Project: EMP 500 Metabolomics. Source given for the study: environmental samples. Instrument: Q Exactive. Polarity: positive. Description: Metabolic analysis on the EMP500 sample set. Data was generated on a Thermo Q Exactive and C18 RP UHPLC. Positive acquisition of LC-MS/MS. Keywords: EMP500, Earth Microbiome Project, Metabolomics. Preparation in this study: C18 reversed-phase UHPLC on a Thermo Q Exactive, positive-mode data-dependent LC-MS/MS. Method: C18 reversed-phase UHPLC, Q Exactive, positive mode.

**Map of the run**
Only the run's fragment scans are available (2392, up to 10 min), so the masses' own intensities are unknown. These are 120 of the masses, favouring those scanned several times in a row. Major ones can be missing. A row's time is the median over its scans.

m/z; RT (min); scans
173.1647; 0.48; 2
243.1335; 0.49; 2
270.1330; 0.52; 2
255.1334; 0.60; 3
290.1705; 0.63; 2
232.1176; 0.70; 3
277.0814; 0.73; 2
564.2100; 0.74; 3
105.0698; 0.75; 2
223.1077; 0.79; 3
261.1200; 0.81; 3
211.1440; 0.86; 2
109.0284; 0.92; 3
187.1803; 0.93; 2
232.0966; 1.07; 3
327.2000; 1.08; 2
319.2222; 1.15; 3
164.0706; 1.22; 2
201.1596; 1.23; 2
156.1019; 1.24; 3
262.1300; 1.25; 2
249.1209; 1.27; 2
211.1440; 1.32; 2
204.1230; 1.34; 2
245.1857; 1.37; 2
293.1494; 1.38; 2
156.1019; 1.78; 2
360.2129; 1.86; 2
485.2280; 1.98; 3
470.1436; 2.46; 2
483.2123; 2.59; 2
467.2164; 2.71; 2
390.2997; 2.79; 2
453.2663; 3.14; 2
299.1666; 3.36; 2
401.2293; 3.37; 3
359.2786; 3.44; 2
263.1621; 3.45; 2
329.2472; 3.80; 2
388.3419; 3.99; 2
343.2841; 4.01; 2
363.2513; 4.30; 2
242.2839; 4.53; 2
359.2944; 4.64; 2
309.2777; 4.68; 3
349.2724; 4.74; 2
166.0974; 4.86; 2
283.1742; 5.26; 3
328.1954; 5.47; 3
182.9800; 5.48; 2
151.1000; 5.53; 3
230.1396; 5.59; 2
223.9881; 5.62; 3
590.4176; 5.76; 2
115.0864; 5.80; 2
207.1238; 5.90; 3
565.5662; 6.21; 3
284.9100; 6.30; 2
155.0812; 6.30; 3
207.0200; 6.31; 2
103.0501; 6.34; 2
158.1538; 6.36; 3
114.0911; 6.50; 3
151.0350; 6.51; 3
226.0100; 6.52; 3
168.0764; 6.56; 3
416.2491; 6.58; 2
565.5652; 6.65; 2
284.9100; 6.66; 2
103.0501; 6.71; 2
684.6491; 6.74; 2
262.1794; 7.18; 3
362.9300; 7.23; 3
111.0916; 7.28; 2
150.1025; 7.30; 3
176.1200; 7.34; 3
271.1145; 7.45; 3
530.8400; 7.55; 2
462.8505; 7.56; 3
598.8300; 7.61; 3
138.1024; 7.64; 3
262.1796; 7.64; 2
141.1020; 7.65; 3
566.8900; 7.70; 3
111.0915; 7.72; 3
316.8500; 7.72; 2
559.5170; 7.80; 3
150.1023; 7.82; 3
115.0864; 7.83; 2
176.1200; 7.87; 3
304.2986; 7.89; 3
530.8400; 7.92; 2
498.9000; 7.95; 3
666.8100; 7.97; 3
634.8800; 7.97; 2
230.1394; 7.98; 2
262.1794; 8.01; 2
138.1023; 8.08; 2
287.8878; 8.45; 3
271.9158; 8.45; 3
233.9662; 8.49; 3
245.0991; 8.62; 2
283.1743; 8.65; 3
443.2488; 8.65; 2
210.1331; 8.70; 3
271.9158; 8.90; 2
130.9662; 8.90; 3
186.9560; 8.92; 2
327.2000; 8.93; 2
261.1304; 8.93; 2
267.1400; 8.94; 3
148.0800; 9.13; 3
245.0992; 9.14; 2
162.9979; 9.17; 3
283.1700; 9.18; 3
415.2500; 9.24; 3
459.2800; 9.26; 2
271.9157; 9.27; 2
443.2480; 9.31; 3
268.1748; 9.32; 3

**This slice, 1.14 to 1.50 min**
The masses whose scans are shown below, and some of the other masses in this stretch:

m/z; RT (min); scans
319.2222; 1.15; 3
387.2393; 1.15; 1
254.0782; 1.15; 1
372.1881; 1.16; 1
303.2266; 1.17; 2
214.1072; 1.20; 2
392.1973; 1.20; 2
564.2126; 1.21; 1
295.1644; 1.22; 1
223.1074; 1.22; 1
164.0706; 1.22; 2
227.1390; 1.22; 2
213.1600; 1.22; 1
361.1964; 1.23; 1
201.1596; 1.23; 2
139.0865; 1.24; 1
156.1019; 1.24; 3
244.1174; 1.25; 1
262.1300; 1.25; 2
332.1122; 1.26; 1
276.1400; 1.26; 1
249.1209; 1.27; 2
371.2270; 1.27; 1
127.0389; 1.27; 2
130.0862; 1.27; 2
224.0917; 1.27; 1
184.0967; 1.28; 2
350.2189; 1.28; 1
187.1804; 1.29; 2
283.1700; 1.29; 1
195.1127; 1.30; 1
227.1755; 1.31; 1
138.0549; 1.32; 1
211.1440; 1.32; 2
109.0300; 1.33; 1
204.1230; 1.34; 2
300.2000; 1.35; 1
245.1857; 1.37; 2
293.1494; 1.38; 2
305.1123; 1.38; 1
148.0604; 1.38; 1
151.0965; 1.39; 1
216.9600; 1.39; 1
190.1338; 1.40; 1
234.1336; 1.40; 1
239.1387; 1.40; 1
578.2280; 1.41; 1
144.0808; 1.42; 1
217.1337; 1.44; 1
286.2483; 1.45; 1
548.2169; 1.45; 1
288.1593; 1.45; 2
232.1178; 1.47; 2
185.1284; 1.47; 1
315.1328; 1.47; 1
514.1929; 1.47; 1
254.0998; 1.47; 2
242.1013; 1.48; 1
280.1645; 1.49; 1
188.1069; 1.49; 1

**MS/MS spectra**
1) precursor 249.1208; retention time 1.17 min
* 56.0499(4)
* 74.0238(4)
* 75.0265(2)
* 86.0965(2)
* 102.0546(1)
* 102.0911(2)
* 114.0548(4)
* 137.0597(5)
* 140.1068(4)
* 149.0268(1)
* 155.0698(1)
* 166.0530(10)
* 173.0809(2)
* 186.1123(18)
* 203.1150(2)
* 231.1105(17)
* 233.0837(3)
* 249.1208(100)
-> Best ion formula, uncertain: C11H18N2NaO3+. (p = 0.82).
Peak assignments: 249.1208 = C11H18N2NaO3+ (precursor); 231.1105 = C11H16N2NaO2+; 203.1150 = C10H16N2NaO+; 186.1123 = C9H16NO3+; 155.0698 = C8H11O3+; 140.1068 = C8H14NO+; 137.0597 = C8H9O2+; 114.0548 = C5H8NO2+; 102.0911 = C5H12NO+; 102.0546 = C4H8NO2+; 86.0965 = C5H12N+; 74.0238 = C2H4NO2+; 56.0499 = C3H6N+

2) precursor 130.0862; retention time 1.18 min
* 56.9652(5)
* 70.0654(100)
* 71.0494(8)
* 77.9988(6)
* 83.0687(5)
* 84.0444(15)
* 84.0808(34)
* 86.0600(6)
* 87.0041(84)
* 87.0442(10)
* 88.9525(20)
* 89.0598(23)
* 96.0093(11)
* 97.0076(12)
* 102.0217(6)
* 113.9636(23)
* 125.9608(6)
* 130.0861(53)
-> Best ion formula, uncertain: C6H12NO2+. May be an in-source fragment. (p = 0.84).
Peak assignments: 130.0861 = C6H12NO2+ (precursor); 89.0598 = C4H9O2+; 87.0442 = C4H7O2+; 86.0600 = C4H8NO+; 84.0808 = C5H10N+; 84.0444 = C4H6NO+; 71.0494 = C4H7O+; 70.0654 = C4H8N+

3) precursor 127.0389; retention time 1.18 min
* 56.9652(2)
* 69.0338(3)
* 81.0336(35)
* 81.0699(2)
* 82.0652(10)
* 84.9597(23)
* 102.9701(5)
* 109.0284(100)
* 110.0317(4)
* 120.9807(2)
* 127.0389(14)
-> The ion is C6H7O3+. (p = 1.00).
Peak assignments: 127.0389 = C6H7O3+ (precursor); 109.0284 = C6H5O2+; 81.0336 = C5H5O+

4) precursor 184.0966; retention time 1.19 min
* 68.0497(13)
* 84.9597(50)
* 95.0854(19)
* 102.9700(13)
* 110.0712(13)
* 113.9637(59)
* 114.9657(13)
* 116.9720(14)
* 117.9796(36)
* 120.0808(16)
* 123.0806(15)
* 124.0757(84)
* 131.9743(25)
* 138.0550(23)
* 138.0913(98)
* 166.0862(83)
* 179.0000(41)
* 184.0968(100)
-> The ion is C9H14NO3+. (p = 1.00).
Peak assignments: 184.0968 = C9H14NO3+ (precursor); 166.0862 = C9H12NO2+; 138.0913 = C8H12NO+; 138.0550 = C7H8NO2+; 124.0757 = C7H10NO+; 123.0806 = C8H11O+; 120.0808 = C8H10N+; 95.0854 = C7H11+; 68.0497 = C4H6N+

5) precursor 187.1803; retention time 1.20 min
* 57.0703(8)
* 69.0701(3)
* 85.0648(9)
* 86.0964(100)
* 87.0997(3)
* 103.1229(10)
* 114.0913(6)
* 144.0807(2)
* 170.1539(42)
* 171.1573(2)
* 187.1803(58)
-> The ion is C10H23N2O+. (p = 1.00).
Peak assignments: 187.1803 = C10H23N2O+ (precursor); 170.1539 = C10H20NO+; 114.0913 = C6H12NO+; 103.1229 = C5H15N2+; 86.0964 = C5H12N+; 85.0648 = C5H9O+; 57.0703 = C4H9+

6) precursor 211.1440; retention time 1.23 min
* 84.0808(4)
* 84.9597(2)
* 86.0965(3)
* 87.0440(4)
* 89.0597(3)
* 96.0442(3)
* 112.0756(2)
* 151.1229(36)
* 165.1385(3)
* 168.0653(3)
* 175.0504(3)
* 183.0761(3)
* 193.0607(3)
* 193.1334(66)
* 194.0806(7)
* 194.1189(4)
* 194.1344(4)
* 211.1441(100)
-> The ion is C11H19N2O2+. (p = 1.00).
Peak assignments: 211.1441 = C11H19N2O2+ (precursor); 193.1334 = C11H17N2O+; 165.1385 = C10H17N2+; 151.1229 = C9H15N2+; 96.0442 = C5H6NO+; 87.0440 = C4H7O2+; 86.0965 = C5H12N+; 84.0808 = C5H10N+

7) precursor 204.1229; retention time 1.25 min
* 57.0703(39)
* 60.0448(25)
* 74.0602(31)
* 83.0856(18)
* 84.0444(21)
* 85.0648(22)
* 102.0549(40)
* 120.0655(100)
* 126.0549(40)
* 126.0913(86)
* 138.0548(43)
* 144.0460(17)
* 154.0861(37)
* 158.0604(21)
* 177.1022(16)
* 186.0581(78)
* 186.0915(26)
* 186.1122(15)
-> The ion is C9H18NO4+. (p = 1.00).
Peak assignments: 186.1122 = C9H16NO3+; 154.0861 = C8H12NO2+; 138.0548 = C7H8NO2+; 126.0913 = C7H12NO+; 126.0549 = C6H8NO2+; 120.0655 = C4H10NO3+; 102.0549 = C4H8NO2+; 85.0648 = C5H9O+; 84.0444 = C4H6NO+; 83.0856 = C6H11+; 74.0602 = C3H8NO+; 60.0448 = C2H6NO+; 57.0703 = C4H9+

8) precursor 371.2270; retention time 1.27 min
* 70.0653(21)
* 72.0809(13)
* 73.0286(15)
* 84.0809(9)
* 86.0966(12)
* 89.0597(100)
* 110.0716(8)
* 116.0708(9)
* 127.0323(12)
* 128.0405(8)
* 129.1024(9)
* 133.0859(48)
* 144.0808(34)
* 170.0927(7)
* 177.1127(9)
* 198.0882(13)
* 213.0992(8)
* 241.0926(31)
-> By mass alone: 144.0808 C10H10N+, 133.0859 C6H13O3+, 129.1024 C6H13N2O+, 116.0708 C5H10NO2+, 89.0597 C4H9O2+, 86.0966 C5H12N+, 84.0809 C5H10N+, 73.0286 C3H5O2+, 72.0809 C4H10N+, 70.0653 C4H8N+. Often a marker: 133.0859 (polyethylene glycol unit), 89.0597 (polyethylene glycol unit), 70.0653 (proline immonium); isomers are possible.

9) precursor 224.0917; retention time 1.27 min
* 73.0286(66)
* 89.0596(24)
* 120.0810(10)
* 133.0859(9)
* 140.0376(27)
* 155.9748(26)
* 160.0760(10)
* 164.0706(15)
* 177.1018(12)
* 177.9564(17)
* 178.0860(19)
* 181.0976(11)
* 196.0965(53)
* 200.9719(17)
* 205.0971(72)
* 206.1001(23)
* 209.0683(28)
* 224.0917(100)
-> Best ion formula, uncertain: C11H14NO4+.

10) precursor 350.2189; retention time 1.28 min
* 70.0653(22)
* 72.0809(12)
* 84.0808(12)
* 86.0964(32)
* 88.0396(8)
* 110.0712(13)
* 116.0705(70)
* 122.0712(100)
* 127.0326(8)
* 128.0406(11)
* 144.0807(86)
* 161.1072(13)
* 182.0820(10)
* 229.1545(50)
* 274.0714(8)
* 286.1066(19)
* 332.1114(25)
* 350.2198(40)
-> Tentative formulas, best first: C17H28N5O3+, score 0.09. By mass alone: 161.1072 C10H13N2+, 144.0807 C10H10N+, 122.0712 C6H8N3+, 116.0705 C5H10NO2+, 110.0712 C5H8N3+, 88.0396 C3H6NO2+, 86.0964 C5H12N+, 84.0808 C5H10N+, 72.0809 C4H10N+, 70.0653 C4H8N+. Often a marker: 86.0964 (leucine or isoleucine immonium), 70.0653 (proline immonium); isomers are possible.

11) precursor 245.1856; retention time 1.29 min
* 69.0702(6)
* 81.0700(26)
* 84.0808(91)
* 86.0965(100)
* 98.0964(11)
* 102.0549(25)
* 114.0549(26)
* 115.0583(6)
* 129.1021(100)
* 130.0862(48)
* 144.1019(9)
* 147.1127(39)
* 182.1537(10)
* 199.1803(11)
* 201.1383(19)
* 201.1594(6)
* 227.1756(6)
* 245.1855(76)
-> Tentatively 6-amino-2-(hexanoylamino)hexanoic acid, CCCCCC(=O)NC(CCCCN)C(=O)O (C12H24N2O3, [M+H]+). (p = 0.60). Class: Carboxylic acids and derivatives.
Ranked candidates for C12H24N2O3 [M+H]+: 0.60 6-amino-2-(hexanoylamino)hexanoic acid, CCCCCC(=O)NC(CCCCN)C(=O)O; 0.05 2-amino-6-(hexanoylamino)hexanoic acid, CCCCCC(=O)NCCCCC(N)C(=O)O; 0.35 none of these
Peak assignments: 245.1855 = C12H25N2O3+ (precursor); 227.1756 = C12H23N2O2+; 201.1594 = C10H21N2O2+; 199.1803 = C11H23N2O+; 182.1537 = C11H20NO+; 147.1127 = C6H15N2O2+; 144.1019 = C7H14NO2+; 130.0862 = C6H12NO2+; 129.1021 = C6H13N2O+; 114.0549 = C5H8NO2+; 102.0549 = C4H8NO2+; 98.0964 = C6H12N+; 86.0965 = C5H12N+; 84.0808 = C5H10N+; 81.0700 = C6H9+; 69.0702 = C5H9+

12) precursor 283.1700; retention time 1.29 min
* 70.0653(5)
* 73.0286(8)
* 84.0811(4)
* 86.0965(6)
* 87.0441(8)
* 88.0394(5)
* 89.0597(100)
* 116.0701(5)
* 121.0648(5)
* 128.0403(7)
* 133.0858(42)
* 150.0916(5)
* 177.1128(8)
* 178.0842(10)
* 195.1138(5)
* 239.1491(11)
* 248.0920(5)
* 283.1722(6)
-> By mass alone: 133.0858 C6H13O3+, 89.0597 C4H9O2+, 87.0441 C4H7O2+, 86.0965 C5H12N+, 73.0286 C3H5O2+, 70.0653 C4H8N+. Often a marker: 133.0858 (polyethylene glycol unit), 89.0597 (polyethylene glycol unit); isomers are possible.

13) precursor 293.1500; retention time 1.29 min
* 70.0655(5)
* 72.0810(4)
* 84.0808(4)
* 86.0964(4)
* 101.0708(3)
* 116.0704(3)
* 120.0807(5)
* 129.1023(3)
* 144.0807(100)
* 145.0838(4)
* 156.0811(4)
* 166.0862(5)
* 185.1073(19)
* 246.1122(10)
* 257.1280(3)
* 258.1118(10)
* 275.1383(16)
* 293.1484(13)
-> Ion C15H21N2O4+, likely [M+H]+ of C15H20N2O4; structure open. (p = 0.78).
Ranked candidates for C15H20N2O4 [M+H]+: 0.08 2-[2-(1H-indol-3-yl)ethylamino]oxane-3,4,5-triol, OC1COC(NCCc2c[nH]c3ccccc23)C(O)C1O; 0.08 OCC(O)C(O)C(O)C1NCCc2c1[nH]c1ccccc21 (in silico); 0.84 none of these
Peak assignments: 293.1484 = C15H21N2O4+ (precursor); 275.1383 = C15H19N2O3+; 258.1118 = C15H16NO3+; 246.1122 = C14H16NO3+; 185.1073 = C12H13N2+; 166.0862 = C9H12NO2+; 156.0811 = C11H10N+; 144.0807 = C10H10N+; 120.0807 = C8H10N+; 72.0810 = C4H10N+; 70.0655 = C4H8N+

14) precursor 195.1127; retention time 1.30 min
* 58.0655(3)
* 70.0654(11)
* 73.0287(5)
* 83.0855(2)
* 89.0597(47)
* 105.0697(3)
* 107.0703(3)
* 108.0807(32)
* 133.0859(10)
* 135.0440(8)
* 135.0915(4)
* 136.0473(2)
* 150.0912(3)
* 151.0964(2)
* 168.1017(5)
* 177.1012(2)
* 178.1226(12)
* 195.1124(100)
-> The ion is C10H15N2O2+. (p = 0.95).
Peak assignments: 195.1124 = C10H15N2O2+ (precursor); 168.1017 = C9H14NO2+; 150.0912 = C9H12NO+; 135.0915 = C8H11N2+; 135.0440 = C8H7O2+; 108.0807 = C7H10N+; 105.0697 = C8H9+; 73.0287 = C3H5O2+; 70.0654 = C4H8N+; 58.0655 = C3H8N+

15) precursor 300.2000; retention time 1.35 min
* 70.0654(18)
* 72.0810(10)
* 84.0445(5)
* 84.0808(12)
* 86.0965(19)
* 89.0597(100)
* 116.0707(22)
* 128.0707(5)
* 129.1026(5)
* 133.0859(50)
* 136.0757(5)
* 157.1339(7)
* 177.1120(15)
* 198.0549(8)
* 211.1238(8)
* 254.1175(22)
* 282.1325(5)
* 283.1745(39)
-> The ion is C12H30NO7+. (p = 1.00). Class: Organooxygen compounds.
Peak assignments: 283.1745 = C12H27O7+; 133.0859 = C6H13O3+; 89.0597 = C4H9O2+

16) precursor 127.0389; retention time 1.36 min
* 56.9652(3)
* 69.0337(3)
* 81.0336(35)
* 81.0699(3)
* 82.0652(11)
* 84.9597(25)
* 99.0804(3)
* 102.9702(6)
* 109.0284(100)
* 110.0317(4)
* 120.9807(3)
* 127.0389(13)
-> The ion is C6H7O3+. (p = 1.00).
Peak assignments: 127.0389 = C6H7O3+ (precursor); 109.0284 = C6H5O2+; 81.0336 = C5H5O+

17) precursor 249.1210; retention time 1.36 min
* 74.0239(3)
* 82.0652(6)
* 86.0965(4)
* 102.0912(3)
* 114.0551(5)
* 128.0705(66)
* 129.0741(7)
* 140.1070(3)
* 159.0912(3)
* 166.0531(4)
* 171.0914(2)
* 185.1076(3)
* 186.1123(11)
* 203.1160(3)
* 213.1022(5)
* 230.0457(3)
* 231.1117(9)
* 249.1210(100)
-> Ion C11H18N2NaO3+, likely [M+Na]+ of C11H18N2O3; structure open. Another ion of the same compound would help confirm this. (p = 0.88).
Peak assignments: 249.1210 = C11H18N2NaO3+ (precursor); 203.1160 = C10H16N2NaO+; 186.1123 = C9H16NO3+; 140.1070 = C8H14NO+; 128.0705 = C6H10NO2+; 114.0551 = C5H8NO2+; 102.0912 = C5H12NO+; 86.0965 = C5H12N+; 82.0652 = C5H8N+; 74.0239 = C2H4NO2+

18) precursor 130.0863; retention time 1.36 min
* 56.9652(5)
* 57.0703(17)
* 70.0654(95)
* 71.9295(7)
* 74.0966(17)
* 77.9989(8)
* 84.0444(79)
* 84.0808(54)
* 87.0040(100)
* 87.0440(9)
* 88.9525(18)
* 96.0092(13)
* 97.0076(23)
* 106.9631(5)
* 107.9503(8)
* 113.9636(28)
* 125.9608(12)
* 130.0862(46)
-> Ion C6H12NO2+, likely [M+H]+ of C6H11NO2; structure open. (p = 0.76).
Ranked candidates for C6H11NO2 [M+H]+: 0.04 cycloleucine, NC1(C(=O)O)CCCC1; 0.04 Pipecolic acid, O=C(O)C1CCCCN1; 0.04 2-iminohexanoic acid, CCCCC(=N)C(=O)O; 0.88 none of these
Peak assignments: 130.0862 = C6H12NO2+ (precursor); 87.0440 = C4H7O2+; 84.0808 = C5H10N+; 84.0444 = C4H6NO+; 74.0966 = C4H12N+; 70.0654 = C4H8N+; 57.0703 = C4H9+

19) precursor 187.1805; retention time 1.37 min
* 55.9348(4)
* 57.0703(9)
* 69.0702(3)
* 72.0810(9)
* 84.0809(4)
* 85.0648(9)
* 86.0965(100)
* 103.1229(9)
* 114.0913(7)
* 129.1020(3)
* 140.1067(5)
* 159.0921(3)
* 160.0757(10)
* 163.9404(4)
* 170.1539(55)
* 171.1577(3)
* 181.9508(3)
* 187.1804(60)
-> Ion C10H23N2O+, likely [M+H]+ of C10H22N2O; structure open. (p = 0.95).
Ranked candidates for C10H22N2O [M+H]+: 0.06 C5:0 Cadaverine, CCCCC(=O)NCCCCCN (in silico); 0.05 N-(5-aminopentyl)-3-methylbutanamide, CC(C)CC(=O)NCCCCCN (in silico); 0.89 none of these
Peak assignments: 187.1804 = C10H23N2O+ (precursor); 170.1539 = C10H20NO+; 114.0913 = C6H12NO+; 103.1229 = C5H15N2+; 86.0965 = C5H12N+; 85.0648 = C5H9O+; 72.0810 = C4H10N+; 57.0703 = C4H9+

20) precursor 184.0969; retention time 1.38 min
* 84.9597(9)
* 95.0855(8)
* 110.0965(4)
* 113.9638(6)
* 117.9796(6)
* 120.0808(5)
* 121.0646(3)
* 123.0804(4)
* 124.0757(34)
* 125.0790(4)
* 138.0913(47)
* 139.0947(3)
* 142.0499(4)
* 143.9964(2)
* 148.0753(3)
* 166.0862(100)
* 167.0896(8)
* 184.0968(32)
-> Ion C9H14NO3+, likely [M+H]+ of C9H13NO3; structure open. (p = 0.84).
Peak assignments: 184.0968 = C9H14NO3+ (precursor); 166.0862 = C9H12NO2+; 142.0499 = C6H8NO3+; 138.0913 = C8H12NO+; 124.0757 = C7H10NO+; 120.0808 = C8H10N+; 95.0855 = C7H11+

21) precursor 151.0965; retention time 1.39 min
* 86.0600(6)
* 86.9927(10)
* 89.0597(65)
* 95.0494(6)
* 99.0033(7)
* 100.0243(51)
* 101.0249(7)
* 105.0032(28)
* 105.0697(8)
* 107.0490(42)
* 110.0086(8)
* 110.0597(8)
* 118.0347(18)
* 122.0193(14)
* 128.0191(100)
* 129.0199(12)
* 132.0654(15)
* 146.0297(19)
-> Ion C6H15O4+, likely [M+H]+ of C6H14O4; structure open. Much of the strong signal is not assigned to this ion.

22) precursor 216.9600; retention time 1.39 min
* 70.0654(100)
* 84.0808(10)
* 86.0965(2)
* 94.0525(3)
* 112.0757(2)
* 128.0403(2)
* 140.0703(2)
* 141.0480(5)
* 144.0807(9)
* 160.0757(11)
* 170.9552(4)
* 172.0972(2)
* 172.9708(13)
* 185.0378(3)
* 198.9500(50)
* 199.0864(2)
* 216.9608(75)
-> Best ion formula, uncertain: C6H6BrN2O2+. A better scan would help confirm this.

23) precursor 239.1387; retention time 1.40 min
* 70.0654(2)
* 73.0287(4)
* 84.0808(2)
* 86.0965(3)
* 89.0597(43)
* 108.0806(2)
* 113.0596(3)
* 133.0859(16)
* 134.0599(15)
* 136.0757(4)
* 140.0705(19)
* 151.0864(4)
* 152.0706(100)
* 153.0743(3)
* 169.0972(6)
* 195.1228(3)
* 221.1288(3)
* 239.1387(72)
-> Ion C12H19N2O3+, likely [M+H]+ of C12H18N2O3; structure open. (p = 0.95).
Ranked candidates for C12H18N2O3 [M+H]+: 0.07 CCCC(=O)NCc1c(CO)cnc(C)c1O (in silico); 0.05 Cc1ncc(CO)c(CNC(=O)C(C)C)c1O; 0.88 none of these
Peak assignments: 239.1387 = C12H19N2O3+ (precursor); 169.0972 = C8H13N2O2+; 152.0706 = C8H10NO2+; 151.0864 = C8H11N2O+; 140.0705 = C7H10NO2+; 134.0599 = C8H8NO+

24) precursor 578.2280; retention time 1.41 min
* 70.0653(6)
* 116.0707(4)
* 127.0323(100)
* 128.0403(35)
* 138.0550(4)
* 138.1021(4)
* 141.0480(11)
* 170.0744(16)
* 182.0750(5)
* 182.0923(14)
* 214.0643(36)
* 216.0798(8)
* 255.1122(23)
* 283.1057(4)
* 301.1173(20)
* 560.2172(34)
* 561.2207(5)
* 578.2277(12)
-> Neutral losses: H2O to 560.2172. By mass alone: 70.0653 C4H8N+.

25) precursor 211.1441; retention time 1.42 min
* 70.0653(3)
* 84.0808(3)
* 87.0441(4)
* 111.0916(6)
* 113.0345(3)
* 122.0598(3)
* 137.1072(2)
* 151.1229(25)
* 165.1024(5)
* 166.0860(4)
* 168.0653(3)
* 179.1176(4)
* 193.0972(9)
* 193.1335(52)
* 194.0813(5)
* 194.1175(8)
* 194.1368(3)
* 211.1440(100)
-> The ion is C11H19N2O2+. (p = 0.98).
Peak assignments: 211.1440 = C11H19N2O2+ (precursor); 194.1175 = C11H16NO2+; 193.1335 = C11H17N2O+; 179.1176 = C10H15N2O+; 166.0860 = C9H12NO2+; 165.1024 = C9H13N2O+; 151.1229 = C9H15N2+; 137.1072 = C8H13N2+; 122.0598 = C7H8NO+; 113.0345 = C4H5N2O2+; 111.0916 = C6H11N2+; 87.0441 = C4H7O2+; 84.0808 = C5H10N+; 70.0653 = C4H8N+

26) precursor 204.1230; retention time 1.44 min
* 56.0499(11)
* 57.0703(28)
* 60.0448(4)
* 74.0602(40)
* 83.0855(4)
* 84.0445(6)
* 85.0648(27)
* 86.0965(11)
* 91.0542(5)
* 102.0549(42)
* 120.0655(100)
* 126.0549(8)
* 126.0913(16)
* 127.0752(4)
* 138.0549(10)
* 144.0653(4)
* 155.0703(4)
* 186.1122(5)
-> The ion is C9H18NO4+. (p = 1.00). Class: Carboxylic acids and derivatives.
Peak assignments: 186.1122 = C9H16NO3+; 155.0703 = C8H11O3+; 138.0549 = C7H8NO2+; 127.0752 = C7H11O2+; 126.0913 = C7H12NO+; 126.0549 = C6H8NO2+; 120.0655 = C4H10NO3+; 102.0549 = C4H8NO2+; 91.0542 = C7H7+; 86.0965 = C5H12N+; 85.0648 = C5H9O+; 84.0445 = C4H6NO+; 74.0602 = C3H8NO+; 60.0448 = C2H6NO+; 57.0703 = C4H9+; 56.0499 = C3H6N+

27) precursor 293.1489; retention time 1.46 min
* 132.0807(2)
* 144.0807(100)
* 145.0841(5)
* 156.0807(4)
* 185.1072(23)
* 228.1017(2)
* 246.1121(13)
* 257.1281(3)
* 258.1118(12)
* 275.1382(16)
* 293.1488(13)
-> Ion C15H21N2O4+, likely [M+H]+ of C15H20N2O4; structure open. (p = 0.80).
Ranked candidates for C15H20N2O4 [M+H]+: 0.08 2-[2-(1H-indol-3-yl)ethylamino]oxane-3,4,5-triol, OC1COC(NCCc2c[nH]c3ccccc23)C(O)C1O; 0.08 OCC(O)C(O)C(O)C1NCCc2c1[nH]c1ccccc21 (in silico); 0.84 none of these
Peak assignments: 293.1488 = C15H21N2O4+ (precursor); 275.1382 = C15H19N2O3+; 258.1118 = C15H16NO3+; 246.1121 = C14H16NO3+; 185.1072 = C12H13N2+; 156.0807 = C11H10N+; 144.0807 = C10H10N+

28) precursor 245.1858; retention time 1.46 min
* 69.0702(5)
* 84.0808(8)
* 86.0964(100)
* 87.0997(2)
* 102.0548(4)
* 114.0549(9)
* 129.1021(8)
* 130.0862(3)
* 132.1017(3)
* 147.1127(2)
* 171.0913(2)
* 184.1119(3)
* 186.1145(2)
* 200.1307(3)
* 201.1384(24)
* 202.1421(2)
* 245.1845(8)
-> [M+H]+ of C12H24N2O3; a weak lead is Leucylleucine, CC(C)CC(N)C(=O)NC(CC(C)C)C(=O)O or something close to it. (p = 0.65).
Ranked candidates for C12H24N2O3 [M+H]+: 0.09 Leucylleucine, CC(C)CC(N)C(=O)NC(CC(C)C)C(=O)O; 0.06 Isoleucylisoleucine, CCC(C)C(N)C(=O)NC(C(=O)O)C(C)CC; 0.06 H-Leu-Ile-OH, CCC(C)C(NC(=O)C(N)CC(C)C)C(=O)O; 0.03 H-Ile-Leu-OH, CCC(C)C(N)C(=O)NC(CC(C)C)C(=O)O; 0.76 none of these
Peak assignments: 245.1845 = C12H25N2O3+ (precursor); 129.1021 = C6H13N2O+; 114.0549 = C5H8NO2+; 102.0548 = C4H8NO2+; 86.0964 = C5H12N+; 84.0808 = C5H10N+; 69.0702 = C5H9+

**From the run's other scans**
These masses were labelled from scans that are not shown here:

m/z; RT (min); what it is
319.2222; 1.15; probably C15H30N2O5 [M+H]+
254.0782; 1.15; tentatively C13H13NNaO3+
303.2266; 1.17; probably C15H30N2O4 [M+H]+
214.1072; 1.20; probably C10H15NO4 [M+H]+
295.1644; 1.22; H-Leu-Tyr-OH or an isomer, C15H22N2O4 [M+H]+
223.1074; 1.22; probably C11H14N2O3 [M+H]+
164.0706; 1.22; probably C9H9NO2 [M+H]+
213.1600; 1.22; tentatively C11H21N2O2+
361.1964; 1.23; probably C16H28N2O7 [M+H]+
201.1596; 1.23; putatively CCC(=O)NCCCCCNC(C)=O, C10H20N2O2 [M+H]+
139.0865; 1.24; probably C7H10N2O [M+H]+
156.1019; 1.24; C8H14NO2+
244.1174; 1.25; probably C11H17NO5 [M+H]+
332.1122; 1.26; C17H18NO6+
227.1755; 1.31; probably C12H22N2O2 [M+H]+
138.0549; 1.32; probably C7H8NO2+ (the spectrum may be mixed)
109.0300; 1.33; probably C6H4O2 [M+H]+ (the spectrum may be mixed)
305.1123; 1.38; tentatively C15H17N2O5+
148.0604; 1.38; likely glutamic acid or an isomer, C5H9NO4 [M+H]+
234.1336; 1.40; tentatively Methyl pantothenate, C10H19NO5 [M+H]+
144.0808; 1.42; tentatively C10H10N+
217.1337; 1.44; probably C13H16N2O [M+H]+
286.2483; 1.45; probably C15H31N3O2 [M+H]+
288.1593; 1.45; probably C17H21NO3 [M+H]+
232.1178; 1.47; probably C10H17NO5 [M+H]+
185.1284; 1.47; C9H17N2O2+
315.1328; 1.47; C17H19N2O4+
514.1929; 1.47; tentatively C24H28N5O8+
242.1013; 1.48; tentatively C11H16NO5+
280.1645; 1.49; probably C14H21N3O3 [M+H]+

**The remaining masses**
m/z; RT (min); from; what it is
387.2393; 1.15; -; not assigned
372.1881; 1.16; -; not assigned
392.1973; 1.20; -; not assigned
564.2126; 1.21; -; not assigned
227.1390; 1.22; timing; probably [M+H]+ of the molecule that gives 249.1209 (C11H18N2O3)
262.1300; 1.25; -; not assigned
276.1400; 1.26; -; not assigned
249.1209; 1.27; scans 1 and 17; probably C11H18N2O3 [M+Na]+
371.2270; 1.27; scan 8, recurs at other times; not assigned (perhaps background, or a peak's tail)
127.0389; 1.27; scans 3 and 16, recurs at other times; C6H7O3+ (perhaps background, or a peak's tail)
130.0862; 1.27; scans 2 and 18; probably C6H11NO2 [M+H]+
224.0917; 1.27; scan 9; tentatively C11H14NO4+
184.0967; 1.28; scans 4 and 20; probably C9H13NO3 [M+H]+
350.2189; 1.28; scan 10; not assigned
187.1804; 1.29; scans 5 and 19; probably C10H22N2O [M+H]+
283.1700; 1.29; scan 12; not assigned
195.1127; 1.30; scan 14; C10H15N2O2+
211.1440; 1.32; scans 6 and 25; C11H19N2O2+
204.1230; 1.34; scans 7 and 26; C9H18NO4+
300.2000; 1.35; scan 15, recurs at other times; C12H30NO7+ (perhaps background, or a peak's tail)
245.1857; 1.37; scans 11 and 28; tentatively 6-amino-2-(hexanoylamino)hexanoic acid, C12H24N2O3 [M+H]+
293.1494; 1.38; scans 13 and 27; probably C15H20N2O4 [M+H]+
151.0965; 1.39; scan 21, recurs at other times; probably C6H14O4 [M+H]+ (the spectrum may be mixed) (perhaps background, or a peak's tail)
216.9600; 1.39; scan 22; tentatively C6H6BrN2O2+
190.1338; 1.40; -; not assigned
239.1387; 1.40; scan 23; probably C12H18N2O3 [M+H]+
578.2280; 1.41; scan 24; not assigned
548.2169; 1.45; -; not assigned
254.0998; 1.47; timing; probably [M+Na]+ of the molecule that gives 232.1178 (C10H17NO5)
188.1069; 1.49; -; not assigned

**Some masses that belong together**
- At 1.27 min, 2 masses probably come from one molecule, C11H18N2O3: 249.1209 [M+Na]+ and 227.1390 [M+H]+.
- At 1.47 min, 2 masses probably come from one molecule, C10H17NO5: 232.1178 [M+H]+ and 254.0998 [M+Na]+.